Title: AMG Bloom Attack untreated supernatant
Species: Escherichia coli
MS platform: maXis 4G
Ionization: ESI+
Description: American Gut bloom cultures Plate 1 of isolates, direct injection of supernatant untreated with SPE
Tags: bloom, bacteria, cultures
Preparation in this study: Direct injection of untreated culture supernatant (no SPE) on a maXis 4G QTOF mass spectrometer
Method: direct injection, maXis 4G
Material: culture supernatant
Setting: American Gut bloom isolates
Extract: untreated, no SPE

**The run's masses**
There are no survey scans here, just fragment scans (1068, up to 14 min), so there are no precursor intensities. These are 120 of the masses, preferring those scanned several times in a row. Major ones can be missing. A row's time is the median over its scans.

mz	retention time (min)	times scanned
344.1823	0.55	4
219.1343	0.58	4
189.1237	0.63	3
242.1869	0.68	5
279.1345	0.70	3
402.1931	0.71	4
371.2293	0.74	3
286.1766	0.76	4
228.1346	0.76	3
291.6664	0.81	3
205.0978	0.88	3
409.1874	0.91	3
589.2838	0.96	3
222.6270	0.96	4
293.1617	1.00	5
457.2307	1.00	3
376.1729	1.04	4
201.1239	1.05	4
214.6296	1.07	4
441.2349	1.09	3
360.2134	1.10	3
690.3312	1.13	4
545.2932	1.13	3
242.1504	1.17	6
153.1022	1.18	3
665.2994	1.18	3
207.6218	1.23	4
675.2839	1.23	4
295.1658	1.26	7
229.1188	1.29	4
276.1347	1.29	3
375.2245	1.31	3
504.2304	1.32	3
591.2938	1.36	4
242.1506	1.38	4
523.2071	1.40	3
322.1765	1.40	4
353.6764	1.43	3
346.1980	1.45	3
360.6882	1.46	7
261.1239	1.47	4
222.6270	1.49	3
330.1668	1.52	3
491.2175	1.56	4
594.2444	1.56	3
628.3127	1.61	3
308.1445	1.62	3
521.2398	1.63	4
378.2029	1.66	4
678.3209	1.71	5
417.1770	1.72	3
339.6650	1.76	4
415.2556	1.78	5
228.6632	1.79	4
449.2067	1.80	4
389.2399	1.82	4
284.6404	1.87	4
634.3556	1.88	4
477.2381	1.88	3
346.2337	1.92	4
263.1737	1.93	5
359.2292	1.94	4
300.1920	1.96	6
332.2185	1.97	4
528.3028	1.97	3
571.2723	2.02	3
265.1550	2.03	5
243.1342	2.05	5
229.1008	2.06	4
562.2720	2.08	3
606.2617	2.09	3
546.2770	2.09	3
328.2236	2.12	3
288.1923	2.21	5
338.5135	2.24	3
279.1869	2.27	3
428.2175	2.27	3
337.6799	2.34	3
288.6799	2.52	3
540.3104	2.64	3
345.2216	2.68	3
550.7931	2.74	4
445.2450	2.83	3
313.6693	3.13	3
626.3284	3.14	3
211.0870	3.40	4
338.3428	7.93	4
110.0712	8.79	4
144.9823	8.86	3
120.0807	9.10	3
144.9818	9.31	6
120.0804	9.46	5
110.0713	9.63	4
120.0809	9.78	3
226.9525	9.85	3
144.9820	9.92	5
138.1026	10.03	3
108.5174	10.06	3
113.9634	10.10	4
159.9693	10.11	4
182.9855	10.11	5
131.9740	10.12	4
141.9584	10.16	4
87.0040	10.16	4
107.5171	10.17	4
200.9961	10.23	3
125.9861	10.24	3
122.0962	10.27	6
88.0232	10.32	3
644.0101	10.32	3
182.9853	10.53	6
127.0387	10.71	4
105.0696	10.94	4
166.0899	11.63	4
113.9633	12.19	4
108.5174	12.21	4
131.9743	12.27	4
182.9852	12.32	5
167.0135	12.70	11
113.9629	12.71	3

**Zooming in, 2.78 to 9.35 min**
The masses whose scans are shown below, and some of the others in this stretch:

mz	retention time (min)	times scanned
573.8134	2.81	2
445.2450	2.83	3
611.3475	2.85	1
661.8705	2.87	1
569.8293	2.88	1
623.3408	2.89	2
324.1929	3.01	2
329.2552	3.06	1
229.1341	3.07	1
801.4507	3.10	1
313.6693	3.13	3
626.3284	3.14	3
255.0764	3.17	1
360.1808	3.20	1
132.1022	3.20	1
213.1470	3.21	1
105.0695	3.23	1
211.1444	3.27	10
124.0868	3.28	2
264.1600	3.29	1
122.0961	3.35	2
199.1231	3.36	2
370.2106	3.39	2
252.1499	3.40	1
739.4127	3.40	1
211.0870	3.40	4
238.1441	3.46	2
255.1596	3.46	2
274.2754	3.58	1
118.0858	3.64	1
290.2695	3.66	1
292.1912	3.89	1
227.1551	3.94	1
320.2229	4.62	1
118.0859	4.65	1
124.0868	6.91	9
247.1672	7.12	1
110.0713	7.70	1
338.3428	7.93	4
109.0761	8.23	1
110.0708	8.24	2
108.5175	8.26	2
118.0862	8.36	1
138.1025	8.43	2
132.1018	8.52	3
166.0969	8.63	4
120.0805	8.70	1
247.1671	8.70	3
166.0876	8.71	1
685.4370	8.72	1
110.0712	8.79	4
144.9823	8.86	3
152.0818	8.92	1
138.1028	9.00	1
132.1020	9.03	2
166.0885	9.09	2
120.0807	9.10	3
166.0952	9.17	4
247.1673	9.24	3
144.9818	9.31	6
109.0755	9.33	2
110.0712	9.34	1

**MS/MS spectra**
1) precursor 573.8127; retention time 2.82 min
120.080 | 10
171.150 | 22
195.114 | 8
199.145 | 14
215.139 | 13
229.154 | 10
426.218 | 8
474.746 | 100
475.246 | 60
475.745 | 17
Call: By mass alone: 171.150 C9H19N2O+.

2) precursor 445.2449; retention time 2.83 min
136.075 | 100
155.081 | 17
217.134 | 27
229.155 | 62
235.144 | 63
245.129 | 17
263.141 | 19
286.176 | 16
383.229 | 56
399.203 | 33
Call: Precursor loses C2H6O to 399.203.

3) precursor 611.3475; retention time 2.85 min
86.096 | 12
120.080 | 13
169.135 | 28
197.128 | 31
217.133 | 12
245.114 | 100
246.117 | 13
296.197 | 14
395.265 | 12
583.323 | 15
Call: By mass alone: 86.096 C5H12N+.

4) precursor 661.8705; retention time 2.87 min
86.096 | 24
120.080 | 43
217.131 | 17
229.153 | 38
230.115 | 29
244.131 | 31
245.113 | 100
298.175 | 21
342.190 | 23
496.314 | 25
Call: By mass alone: 120.080 C8H10N+, 86.096 C5H12N+. Possible markers: 120.080 (phenylalanine immonium), 86.096 (leucine or isoleucine immonium).

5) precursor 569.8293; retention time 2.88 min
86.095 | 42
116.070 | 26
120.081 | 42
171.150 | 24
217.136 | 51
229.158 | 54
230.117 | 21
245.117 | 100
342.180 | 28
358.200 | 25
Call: By mass alone: 171.150 C9H19N2O+, 120.081 C8H10N+, 116.070 C5H10NO2+. Possible markers: 120.081 (phenylalanine immonium).

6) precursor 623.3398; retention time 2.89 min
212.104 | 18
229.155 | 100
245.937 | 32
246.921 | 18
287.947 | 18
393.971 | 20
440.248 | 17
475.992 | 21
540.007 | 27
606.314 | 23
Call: Ion C29H47N6O9+, likely [M+H]+ of C29H46N6O9; structure open.

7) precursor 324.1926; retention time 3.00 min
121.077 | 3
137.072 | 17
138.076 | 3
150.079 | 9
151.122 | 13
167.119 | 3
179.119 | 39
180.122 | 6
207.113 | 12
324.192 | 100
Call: Ion C16H26N3O4+, likely [M+H]+ of C16H25N3O4; structure open. Class: Carboxylic acids and derivatives.
Peak formulas, by exact mass: 324.192: C16H26N3O4+ precursor | 207.113: C11H15N2O2+ | 179.119: C10H15N2O+ | 167.119: C9H15N2O+ | 150.079: C8H10N2O+•

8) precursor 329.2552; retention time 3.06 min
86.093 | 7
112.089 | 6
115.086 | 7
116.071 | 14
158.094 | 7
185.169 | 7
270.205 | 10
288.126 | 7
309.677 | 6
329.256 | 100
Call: Ion formula C16H33N4O3+; adduct and structure open. A better scan would help confirm this.

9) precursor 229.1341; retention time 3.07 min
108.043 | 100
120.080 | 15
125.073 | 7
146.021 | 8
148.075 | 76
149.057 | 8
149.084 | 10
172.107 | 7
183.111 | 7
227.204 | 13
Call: Unknown.

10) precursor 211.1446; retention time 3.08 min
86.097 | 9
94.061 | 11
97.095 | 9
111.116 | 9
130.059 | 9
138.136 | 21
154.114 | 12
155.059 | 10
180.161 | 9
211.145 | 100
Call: Tentative composition C11H19N2O2+.

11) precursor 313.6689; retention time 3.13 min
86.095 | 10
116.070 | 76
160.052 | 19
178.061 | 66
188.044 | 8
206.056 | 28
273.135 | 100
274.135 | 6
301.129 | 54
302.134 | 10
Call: Unknown.

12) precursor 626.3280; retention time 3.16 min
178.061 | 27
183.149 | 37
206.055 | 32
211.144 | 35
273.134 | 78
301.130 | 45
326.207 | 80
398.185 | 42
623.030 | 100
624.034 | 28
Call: Ion C31H44N7O7+, likely [M+H]+ of C31H43N7O7; structure open.
Peak formulas, by exact mass: 301.130: C15H17N4O3+ | 211.144: C11H19N2O2+ | 206.055: C9H8N3O3+ | 183.149: C10H19N2O+ | 178.061: C8H8N3O2+

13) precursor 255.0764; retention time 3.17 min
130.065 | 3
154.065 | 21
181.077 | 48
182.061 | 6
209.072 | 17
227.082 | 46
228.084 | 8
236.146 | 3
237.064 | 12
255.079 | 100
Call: Precursor loses H2O to 237.064, CO to 227.082. By mass alone: 130.065 C9H8N+.

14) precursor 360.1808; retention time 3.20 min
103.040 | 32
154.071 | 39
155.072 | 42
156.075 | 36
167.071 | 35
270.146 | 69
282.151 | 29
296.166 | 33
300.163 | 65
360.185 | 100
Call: By mass alone: 103.040 C4H7O3+.

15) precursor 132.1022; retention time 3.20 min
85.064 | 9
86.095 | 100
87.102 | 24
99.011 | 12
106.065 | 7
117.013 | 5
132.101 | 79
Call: Ion formula C6H14NO2+; adduct and structure open. A better scan would help confirm this.

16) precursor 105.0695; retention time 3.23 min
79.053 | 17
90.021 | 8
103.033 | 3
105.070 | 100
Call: Tentative composition C8H9+.
Peak formulas, by exact mass: 105.070: C8H9+ precursor | 79.053: C6H7+ (loss of C2H2)

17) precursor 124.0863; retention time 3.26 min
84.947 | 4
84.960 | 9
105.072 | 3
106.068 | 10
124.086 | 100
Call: Tentative composition C6H10N3+. A better scan would help confirm this.

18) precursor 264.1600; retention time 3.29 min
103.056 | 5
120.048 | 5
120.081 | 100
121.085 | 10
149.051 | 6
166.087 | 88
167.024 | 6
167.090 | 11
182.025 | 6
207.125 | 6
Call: Tentatively Phe-C6:0, CCCCCC(=O)NC(Cc1ccccc1)C(=O)O or a related isomer (C15H21NO3, [M+H]+). A better scan would help confirm this.
Possible structures for C15H21NO3 [M+H]+ (probability): Phe-C6:0, CCCCCC(=O)NC(Cc1ccccc1)C(=O)O: 0.38 | 2-(4-methylpentanoylamino)-3-phenylpropanoic acid, CC(C)CCC(=O)NC(Cc1ccccc1)C(=O)O: 0.19 | none of these: 0.43
Peak formulas, by exact mass: 166.087: C9H12NO2+ (loss of C6H10O) | 120.081: C8H10N+

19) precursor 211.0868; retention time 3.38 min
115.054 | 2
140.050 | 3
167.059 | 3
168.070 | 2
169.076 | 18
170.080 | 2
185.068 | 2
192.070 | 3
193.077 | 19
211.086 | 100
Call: Best structure, with high confidence: 1-acetyl beta carboline, CC(=O)c1nccc2c1[nH]c1ccccc12 (C13H10N2O, [M+H]+).
Possible structures for C13H10N2O [M+H]+ (probability): 1-acetyl beta carboline, CC(=O)c1nccc2c1[nH]c1ccccc12: 0.93 | none of these: 0.07
Peak formulas, by exact mass: 211.086: C13H11N2O+ precursor | 193.077: C13H9N2+ (loss of H2O) | 169.076: C11H9N2+ (loss of C2H2O) | 167.059: C11H7N2+ (loss of C2H4O) | 140.050: C10H6N+ (loss of C3H5NO) | 115.054: C9H7+ (loss of C4H4N2O)

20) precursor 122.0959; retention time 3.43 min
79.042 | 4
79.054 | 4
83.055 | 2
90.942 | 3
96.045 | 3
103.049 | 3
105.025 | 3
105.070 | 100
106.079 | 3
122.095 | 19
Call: Ion formula C8H12N+; adduct and structure open.
Peak formulas, by exact mass: 122.095: C8H12N+ precursor | 105.070: C8H9+ (loss of NH3)

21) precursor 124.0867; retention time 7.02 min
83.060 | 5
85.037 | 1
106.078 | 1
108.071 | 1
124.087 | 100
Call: Ion formula C6H10N3+; adduct and structure open.
Peak formulas, by exact mass: 124.087: C6H10N3+ precursor | 83.060: C4H7N2+ (loss of C2H3N)

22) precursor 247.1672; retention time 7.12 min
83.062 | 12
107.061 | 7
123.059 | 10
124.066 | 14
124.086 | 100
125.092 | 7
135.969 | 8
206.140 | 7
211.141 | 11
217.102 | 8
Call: Ion formula C12H19N6+; adduct and structure open.
Peak formulas, by exact mass: 206.140: C10H16N5+ (loss of C2H3N) | 124.086: C6H10N3+ | 107.061: C6H7N2+

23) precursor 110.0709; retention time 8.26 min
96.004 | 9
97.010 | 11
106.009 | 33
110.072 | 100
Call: Ion formula C5H8N3+; adduct and structure open. A better scan would help confirm this.

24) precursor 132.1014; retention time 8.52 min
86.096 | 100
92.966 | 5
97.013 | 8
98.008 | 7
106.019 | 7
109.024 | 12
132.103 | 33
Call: Tentatively Leucine, CC(C)CC(N)C(=O)O or a related isomer (C6H13NO2, [M+H]+).
Peak formulas, by exact mass: 132.103: C6H14NO2+ precursor | 86.096: C5H12N+ (loss of CH2O2)

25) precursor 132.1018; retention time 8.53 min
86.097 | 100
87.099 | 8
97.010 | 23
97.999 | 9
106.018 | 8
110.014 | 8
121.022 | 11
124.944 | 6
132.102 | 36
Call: Ion C6H14NO2+, likely [M+H]+ of C6H13NO2; structure open. Class: Carboxylic acids and derivatives. A better scan would help confirm this.
Possible structures for C6H13NO2 [M+H]+ (probability): Leucine, CC(C)CC(N)C(=O)O: 0.47 | Isoleucine, CCC(C)C(N)C(=O)O: 0.06 | none of these: 0.47
Peak formulas, by exact mass: 132.102: C6H14NO2+ precursor | 86.097: C5H12N+ (loss of CH2O2)

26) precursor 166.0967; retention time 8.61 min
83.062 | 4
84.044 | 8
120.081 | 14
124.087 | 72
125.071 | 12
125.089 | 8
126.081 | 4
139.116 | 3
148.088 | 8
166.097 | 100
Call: Tentative composition C8H12N3O+. A better scan would help confirm this.
Peak formulas, by exact mass: 166.097: C8H12N3O+ precursor | 125.071: C6H9N2O+ (loss of C2H3N) | 124.087: C6H10N3+ (loss of C2H2O) | 84.044: C4H6NO+ (loss of C4H6N2)

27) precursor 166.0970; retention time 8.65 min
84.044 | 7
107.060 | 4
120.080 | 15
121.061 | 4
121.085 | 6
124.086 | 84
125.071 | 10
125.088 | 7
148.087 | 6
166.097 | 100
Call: Ion C8H12N3O+, likely [M+H]+ of C8H11N3O; structure open.
Peak formulas, by exact mass: 166.097: C8H12N3O+ precursor | 148.087: C8H10N3+ (loss of H2O) | 125.071: C6H9N2O+ (loss of C2H3N) | 124.086: C6H10N3+ (loss of C2H2O) | 107.060: C6H7N2+ (loss of C2H5NO) | 84.044: C4H6NO+ (loss of C4H6N2)

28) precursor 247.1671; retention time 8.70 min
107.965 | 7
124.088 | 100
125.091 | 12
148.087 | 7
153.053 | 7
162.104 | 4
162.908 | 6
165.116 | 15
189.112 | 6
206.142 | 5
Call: Tentative composition C12H19N6+. A better scan would help confirm this.
Peak formulas, by exact mass: 189.112: C10H13N4+ (loss of C2H6N2) | 148.087: C8H10N3+ (loss of C4H9N3) | 124.088: C6H10N3+

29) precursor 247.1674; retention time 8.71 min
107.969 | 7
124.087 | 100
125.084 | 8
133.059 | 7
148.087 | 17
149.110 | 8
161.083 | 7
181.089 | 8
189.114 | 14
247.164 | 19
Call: Tentative composition C12H19N6+. A better scan would help confirm this.
Peak formulas, by exact mass: 247.164: C12H19N6+ precursor | 189.114: C10H13N4+ (loss of C2H6N2) | 161.083: C8H9N4+ (loss of C4H10N2) | 148.087: C8H10N3+ (loss of C4H9N3) | 124.087: C6H10N3+

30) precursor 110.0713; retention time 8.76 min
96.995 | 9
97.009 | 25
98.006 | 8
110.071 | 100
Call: Tentative composition C5H8N3+.

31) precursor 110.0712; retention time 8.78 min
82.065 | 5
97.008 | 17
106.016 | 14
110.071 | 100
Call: Ion formula C5H8N3+; adduct and structure open. A better scan would help confirm this.

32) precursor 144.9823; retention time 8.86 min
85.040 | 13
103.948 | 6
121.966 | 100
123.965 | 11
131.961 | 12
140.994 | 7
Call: Reads as inorganic or metal-containing ion.

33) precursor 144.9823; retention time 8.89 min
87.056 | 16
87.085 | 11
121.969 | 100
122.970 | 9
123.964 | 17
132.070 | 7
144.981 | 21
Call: Reads as inorganic or metal-containing ion.

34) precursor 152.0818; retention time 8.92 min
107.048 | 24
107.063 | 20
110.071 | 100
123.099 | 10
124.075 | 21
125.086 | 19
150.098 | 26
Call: Ion C7H10N3O+, likely [M+H]+ of C7H9N3O; structure open.
Possible structures for C7H9N3O [M+H]+ (probability): 3-amino-6,8-dihydro-5H-imidazo[1,5-a]pyridin-7-one, Nc1ncc2n1CCC(=O)C2: 0.12 | none of these: 0.88
Peak formulas, by exact mass: 110.071: C5H8N3+ (loss of C2H2O) | 107.048: C5H5N3+•

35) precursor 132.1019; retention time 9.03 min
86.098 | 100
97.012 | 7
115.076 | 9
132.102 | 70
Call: Ion formula C6H14NO2+; adduct and structure open. A better scan would help confirm this.

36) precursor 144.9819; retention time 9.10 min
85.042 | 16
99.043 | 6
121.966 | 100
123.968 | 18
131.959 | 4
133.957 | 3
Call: Reads as inorganic or metal-containing ion.

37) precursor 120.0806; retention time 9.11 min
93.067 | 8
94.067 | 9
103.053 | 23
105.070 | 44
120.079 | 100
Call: Ion formula C8H10N+; adduct and structure open.

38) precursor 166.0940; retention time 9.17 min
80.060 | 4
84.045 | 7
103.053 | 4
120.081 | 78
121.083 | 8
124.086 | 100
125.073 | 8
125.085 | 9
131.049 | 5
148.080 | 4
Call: By mass alone: 84.045 C4H6NO+.

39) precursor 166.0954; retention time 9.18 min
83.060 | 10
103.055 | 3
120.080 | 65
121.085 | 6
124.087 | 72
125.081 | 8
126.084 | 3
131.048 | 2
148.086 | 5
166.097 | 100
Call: By mass alone: 148.086 C8H10N3+, 120.080 C8H10N+, 83.060 C4H7N2+. Possible markers: 120.080 (phenylalanine immonium).

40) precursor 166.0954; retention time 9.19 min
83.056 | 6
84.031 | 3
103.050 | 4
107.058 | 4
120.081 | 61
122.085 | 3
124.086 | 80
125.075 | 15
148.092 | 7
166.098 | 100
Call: By mass alone: 120.081 C8H10N+. Possible markers: 120.081 (phenylalanine immonium).

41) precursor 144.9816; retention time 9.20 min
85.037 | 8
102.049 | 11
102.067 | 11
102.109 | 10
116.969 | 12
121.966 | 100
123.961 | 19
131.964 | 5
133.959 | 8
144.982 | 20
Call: Reads as inorganic or metal-containing ion.

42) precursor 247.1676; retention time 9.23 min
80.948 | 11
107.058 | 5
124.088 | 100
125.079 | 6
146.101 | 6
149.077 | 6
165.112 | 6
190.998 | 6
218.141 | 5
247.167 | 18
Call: Ion formula C12H19N6+; adduct and structure open. A better scan would help confirm this.

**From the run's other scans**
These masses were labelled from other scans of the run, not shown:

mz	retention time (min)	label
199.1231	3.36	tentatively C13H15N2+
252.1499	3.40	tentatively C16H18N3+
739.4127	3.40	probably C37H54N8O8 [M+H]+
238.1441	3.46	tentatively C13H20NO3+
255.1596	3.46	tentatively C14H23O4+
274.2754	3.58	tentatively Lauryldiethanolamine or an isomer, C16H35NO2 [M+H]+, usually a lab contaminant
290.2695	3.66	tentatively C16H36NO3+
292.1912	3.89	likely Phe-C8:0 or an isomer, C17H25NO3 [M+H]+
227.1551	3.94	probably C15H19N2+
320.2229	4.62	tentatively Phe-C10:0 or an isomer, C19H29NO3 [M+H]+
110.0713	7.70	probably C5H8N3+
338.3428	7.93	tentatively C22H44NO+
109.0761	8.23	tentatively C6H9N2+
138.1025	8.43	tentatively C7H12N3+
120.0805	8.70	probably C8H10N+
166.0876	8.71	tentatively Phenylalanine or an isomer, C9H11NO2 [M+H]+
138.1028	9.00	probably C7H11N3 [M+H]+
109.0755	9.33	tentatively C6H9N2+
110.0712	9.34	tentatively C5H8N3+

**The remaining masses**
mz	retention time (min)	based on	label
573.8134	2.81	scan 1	unknown
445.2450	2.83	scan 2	unknown
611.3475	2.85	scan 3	unknown
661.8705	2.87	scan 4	unknown
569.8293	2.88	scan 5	unknown
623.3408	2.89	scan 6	probably C29H46N6O9 [M+H]+
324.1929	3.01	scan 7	probably C16H25N3O4 [M+H]+
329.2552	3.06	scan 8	probably C16H33N4O3+
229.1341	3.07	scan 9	unknown
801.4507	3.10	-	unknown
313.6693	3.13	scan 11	unknown
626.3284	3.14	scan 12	probably C31H43N7O7 [M+H]+
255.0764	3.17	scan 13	unknown
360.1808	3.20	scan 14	unknown
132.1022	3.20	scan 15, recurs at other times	probably C6H14NO2+ (perhaps background, or a peak's tail)
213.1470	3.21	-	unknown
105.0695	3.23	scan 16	tentatively C8H9+
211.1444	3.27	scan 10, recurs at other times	tentatively C11H19N2O2+ (perhaps background, or a peak's tail)
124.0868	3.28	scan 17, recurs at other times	tentatively C6H10N3+ (perhaps background, or a peak's tail)
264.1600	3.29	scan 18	tentatively Phe-C6:0 or an isomer, C15H21NO3 [M+H]+
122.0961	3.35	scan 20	C8H12N+
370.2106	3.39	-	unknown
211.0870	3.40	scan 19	1-acetyl beta carboline, C13H10N2O [M+H]+
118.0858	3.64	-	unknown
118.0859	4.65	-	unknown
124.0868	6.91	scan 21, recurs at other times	C6H10N3+ (perhaps background, or a peak's tail)
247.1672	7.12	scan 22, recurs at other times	C12H19N6+ (perhaps background, or a peak's tail)
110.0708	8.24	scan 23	probably C5H8N3+
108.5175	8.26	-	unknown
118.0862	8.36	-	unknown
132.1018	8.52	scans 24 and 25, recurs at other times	tentatively Leucine or an isomer, C6H13NO2 [M+H]+ (perhaps background, or a peak's tail)
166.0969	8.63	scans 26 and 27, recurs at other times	probably C8H11N3O [M+H]+ (perhaps background, or a peak's tail)
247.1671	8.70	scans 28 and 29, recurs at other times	tentatively C12H19N6+ (perhaps background, or a peak's tail)
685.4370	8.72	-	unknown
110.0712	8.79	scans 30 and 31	tentatively C5H8N3+
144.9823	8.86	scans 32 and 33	probably an inorganic or metal-containing ion
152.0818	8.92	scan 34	probably C7H9N3O [M+H]+
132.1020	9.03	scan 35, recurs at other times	probably C6H14NO2+ (perhaps background, or a peak's tail)
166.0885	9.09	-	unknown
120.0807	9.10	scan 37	probably C8H10N+
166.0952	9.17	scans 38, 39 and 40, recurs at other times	unknown (perhaps background, or a peak's tail)
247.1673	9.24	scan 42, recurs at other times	probably C12H19N6+ (perhaps background, or a peak's tail)
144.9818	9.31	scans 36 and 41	probably an inorganic or metal-containing ion